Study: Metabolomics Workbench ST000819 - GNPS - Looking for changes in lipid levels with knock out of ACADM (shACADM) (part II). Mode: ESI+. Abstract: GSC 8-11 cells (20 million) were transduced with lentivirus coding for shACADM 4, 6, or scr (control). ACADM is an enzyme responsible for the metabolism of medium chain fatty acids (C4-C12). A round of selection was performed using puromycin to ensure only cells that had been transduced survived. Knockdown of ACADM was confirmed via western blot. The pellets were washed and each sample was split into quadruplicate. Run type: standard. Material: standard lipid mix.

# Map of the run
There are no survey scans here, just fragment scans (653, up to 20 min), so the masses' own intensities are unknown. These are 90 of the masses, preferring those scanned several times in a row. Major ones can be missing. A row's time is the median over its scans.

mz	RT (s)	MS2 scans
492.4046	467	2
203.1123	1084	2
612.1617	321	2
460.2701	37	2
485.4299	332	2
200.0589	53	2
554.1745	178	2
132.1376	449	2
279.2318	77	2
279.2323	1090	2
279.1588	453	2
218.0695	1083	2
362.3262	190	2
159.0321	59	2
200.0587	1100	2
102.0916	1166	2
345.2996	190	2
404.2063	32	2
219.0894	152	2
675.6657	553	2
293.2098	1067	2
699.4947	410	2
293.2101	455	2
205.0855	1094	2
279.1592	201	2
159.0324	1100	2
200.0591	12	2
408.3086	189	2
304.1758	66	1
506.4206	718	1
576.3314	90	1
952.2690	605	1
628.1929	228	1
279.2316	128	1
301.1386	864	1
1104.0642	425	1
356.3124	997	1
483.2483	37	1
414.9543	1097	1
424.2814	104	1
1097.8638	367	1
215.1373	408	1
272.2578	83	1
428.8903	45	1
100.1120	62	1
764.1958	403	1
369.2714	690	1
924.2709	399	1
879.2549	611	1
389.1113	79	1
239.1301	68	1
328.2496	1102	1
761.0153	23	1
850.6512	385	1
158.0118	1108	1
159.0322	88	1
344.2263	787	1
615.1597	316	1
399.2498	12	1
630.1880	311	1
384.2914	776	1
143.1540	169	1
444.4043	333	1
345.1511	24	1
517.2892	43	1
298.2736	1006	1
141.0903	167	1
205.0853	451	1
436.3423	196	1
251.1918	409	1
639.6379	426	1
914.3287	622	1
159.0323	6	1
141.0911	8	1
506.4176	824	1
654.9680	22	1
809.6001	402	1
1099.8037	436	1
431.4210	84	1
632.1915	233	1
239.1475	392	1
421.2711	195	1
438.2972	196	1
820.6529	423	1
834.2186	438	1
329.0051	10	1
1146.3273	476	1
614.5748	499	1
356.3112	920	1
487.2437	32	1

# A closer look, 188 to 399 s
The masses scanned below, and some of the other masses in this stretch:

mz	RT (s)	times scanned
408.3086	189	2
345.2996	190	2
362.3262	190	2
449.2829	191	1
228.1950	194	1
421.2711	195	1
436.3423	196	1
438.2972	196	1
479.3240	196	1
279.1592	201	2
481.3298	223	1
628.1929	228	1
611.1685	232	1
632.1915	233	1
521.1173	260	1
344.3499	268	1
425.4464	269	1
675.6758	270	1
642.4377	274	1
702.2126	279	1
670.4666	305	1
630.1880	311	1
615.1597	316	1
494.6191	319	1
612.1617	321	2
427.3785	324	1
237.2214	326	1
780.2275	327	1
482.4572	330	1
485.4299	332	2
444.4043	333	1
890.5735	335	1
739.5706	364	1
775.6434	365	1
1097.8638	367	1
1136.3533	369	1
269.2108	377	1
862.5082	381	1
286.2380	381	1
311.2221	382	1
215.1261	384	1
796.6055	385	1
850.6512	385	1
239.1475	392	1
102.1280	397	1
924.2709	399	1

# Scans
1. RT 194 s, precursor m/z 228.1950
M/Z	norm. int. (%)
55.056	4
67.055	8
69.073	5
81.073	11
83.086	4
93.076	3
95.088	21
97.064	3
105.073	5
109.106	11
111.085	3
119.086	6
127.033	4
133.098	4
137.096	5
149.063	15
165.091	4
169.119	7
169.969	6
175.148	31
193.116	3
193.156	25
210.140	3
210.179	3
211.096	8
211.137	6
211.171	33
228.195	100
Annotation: Ion formula C13H26NO2+; adduct and structure open. This scan alone may not settle the call.

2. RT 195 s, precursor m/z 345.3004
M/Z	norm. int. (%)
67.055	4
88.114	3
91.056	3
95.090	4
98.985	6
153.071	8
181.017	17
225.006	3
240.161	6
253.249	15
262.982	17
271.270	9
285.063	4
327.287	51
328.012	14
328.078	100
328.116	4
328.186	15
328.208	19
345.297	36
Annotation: Ion formula C20H41O4+; adduct and structure open. This scan alone may not settle the call. Much of the strong signal is not assigned to this ion.

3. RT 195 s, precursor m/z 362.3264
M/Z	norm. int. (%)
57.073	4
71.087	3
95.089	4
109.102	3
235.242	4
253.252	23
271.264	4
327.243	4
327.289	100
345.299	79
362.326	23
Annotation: Probably MG 17:0, C20H40O4, as [M+NH4]+. Confidence 0.83.
Peaks:
362.326 C20H44NO4+ precursor
345.299 C20H41O4+ (NH3 lost)
327.289 C20H39O3+ (H2O + NH3 lost)
253.252 C17H33O+
235.242 C17H31+

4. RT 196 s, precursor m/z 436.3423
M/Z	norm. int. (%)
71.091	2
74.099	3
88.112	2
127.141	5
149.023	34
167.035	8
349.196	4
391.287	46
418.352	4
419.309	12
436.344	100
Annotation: Ion formula probably C26H46NO4+. This spectrum alone may not be enough to confirm it.

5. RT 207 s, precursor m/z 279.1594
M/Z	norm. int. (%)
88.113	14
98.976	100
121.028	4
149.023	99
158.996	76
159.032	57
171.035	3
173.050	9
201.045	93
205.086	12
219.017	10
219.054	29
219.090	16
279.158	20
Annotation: Probably not a sample metabolite as such: calcium adduct ion, CaC10H27N2O4+. Confidence 0.73.

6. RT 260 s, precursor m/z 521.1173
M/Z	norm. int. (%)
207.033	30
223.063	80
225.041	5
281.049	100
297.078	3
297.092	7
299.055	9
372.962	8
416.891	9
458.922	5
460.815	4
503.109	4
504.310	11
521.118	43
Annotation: Likely siloxane background ion. Confidence 0.95.

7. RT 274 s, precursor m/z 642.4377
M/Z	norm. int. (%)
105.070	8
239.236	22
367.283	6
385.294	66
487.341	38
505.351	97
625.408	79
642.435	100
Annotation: Formula candidates: C38H60NO7+, score 0.69. Assuming C38H60NO7+: peaks explained: 625.408 C38H57O7+, 505.351 C30H49O6+, 487.341 C30H47O5+, 385.294 C22H41O5+, 367.283 C22H39O4+, 239.236 C16H31O+, 105.070 C8H9+.

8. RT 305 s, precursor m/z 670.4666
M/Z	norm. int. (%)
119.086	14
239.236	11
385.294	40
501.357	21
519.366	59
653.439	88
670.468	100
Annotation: Ion formula probably C40H64NO7+. Confidence 0.62.
Peaks:
670.468 C40H64NO7+ precursor
653.439 C40H61O7+ (NH3 lost)
519.366 C31H51O6+ (C9H13NO lost)
501.357 C31H49O5+ (C9H15NO2 lost)
385.294 C22H41O5+
239.236 C16H31O+
119.086 C9H11+

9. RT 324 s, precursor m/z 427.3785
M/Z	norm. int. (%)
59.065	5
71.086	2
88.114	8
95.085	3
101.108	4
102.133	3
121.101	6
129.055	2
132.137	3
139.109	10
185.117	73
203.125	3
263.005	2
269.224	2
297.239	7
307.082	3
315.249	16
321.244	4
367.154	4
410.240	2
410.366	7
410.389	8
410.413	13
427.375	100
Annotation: Ion C26H51O4+, likely [M+H]+ of C26H50O4; structure open. Confidence 0.90.
Possible structures for C26H50O4 [M+H]+ (probability):
Dioctyl sebacate, CCCCCCCCOC(=O)CCCCCCCCC(=O)OCCCCCCCC: 0.25
bis (2ethylhexyl) sebacate, CCCCC(CC)COC(=O)CCCCCCCCC(=O)OCC(CC)CCCC: 0.11
none of these: 0.64
Peaks:
427.375 C26H51O4+ precursor
185.117 C10H17O3+
121.101 C9H13+

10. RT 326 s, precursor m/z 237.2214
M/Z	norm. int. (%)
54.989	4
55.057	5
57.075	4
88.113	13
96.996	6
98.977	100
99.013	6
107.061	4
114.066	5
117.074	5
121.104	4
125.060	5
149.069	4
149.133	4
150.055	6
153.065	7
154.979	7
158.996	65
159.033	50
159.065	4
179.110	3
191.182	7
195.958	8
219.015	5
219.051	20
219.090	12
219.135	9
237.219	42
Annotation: Not annotated.

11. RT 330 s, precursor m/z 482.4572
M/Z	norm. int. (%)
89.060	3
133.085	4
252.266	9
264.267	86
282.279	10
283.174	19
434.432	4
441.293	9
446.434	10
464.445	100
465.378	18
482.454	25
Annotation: [M+H]+ of Cer 18:1;O2/12:0, C30H59NO3 (rule-based lipid annotation).
Peaks:
482.454 C30H60NO3+ precursor
464.445 C30H58NO2+ (H2O lost)
446.434 C30H56NO+ (2 H2O lost)
282.279 C18H36NO+
264.267 C18H34N+

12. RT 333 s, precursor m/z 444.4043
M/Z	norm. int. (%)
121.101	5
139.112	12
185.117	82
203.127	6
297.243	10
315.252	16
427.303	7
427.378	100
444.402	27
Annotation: Ion formula C26H54NO4+; adduct and structure open. Confidence 1.00.
Peaks:
444.402 C26H54NO4+ precursor
427.378 C26H51O4+ (NH3 lost)
315.252 C18H35O4+ (C8H19N lost)
203.127 C10H19O4+
185.117 C10H17O3+
139.112 C9H15O+
121.101 C9H13+

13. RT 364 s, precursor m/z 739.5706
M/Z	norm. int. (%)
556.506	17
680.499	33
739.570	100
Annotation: Ion C40H81N2NaO6P+, likely [M+Na]+ of C40H81N2O6P; structure open. Confidence 0.96.
Peaks:
739.570 C40H81N2NaO6P+ precursor
680.499 C37H72NNaO6P+ (C3H9N lost)

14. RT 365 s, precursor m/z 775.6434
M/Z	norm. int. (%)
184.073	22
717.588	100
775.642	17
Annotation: Ion formula probably C42H88N4O6P+. This ion alone may not settle the call. Confidence 0.67.
Peaks:
775.642 C42H88N4O6P+ precursor
717.588 C40H82N2O6P+ (C2H6N2 lost)
184.073 C5H15NO4P+

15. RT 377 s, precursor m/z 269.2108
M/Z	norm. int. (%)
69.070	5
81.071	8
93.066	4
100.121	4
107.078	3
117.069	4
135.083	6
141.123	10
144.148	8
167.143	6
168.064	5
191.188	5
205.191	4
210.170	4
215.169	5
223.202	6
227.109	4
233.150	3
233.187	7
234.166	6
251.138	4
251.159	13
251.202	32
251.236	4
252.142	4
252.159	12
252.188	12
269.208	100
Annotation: Low-mass fragments fit 81.071 C6H9+, 69.070 C5H9+.

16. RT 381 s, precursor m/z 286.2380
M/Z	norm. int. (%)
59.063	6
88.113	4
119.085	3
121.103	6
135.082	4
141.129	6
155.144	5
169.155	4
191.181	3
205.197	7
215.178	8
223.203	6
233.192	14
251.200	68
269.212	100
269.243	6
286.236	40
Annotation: Ion formula probably C16H32NO3+. This ion alone may not settle the call. Confidence 0.75.
Peaks:
286.236 C16H32NO3+ precursor
269.212 C16H29O3+ (NH3 lost)
251.200 C16H27O2+ (H2O + NH3 lost)
155.144 C10H19O+ (C6H13NO2 lost)

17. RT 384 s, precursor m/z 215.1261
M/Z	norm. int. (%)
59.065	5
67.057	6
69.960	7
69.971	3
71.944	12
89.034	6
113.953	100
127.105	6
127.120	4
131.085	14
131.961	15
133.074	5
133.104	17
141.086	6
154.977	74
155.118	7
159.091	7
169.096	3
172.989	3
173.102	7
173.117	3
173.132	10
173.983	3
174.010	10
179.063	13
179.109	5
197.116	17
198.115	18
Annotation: Ion formula probably C11H19O4+. This spectrum alone may not be enough to confirm it. Much of the strong signal is not assigned to this ion.

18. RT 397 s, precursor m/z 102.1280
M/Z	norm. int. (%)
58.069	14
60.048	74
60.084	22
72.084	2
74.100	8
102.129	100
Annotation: Ion formula probably C6H16N+.

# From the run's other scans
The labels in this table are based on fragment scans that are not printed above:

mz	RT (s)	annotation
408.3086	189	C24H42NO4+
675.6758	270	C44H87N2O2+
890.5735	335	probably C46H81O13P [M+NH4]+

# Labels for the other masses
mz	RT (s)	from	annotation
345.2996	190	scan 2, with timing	probably [M+H]+ of the molecule that gives 362.3262 (likely MG 17:0)
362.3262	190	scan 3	likely MG 17:0, C20H40O4 [M+NH4]+
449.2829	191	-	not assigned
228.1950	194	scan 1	probably C13H26NO2+
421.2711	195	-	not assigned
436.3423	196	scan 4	tentatively C26H46NO4+
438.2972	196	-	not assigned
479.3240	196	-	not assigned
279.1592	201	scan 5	probably a calcium adduct ion
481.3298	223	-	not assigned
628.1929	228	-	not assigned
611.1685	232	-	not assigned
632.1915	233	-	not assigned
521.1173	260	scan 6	probably a siloxane background ion
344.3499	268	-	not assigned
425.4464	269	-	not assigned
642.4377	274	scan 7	not assigned
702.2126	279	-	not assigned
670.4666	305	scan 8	tentatively C40H64NO7+
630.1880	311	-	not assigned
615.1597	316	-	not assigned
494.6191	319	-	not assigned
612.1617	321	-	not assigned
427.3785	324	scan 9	probably C26H50O4 [M+H]+
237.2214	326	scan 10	not assigned
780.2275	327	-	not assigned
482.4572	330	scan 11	Cer 18:1;O2/12:0, C30H59NO3 [M+H]+
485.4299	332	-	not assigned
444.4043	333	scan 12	C26H54NO4+
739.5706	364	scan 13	probably C40H81N2O6P [M+Na]+
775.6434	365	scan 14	tentatively C42H88N4O6P+
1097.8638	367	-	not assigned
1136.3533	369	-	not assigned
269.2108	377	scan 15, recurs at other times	not assigned (perhaps background, or a peak's tail)
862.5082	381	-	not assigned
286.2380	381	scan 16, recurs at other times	tentatively C16H32NO3+ (perhaps background, or a peak's tail)
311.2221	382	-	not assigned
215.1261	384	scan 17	tentatively C11H19O4+ (the spectrum may be mixed)
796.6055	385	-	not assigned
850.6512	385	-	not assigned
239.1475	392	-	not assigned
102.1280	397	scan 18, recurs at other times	tentatively C6H16N+ (perhaps background, or a peak's tail)
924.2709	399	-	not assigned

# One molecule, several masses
- At 190 s, 2 masses probably come from one molecule, likely MG 17:0 (C20H40O4): 362.3262 [M+NH4]+ and 345.2996 [M+H]+.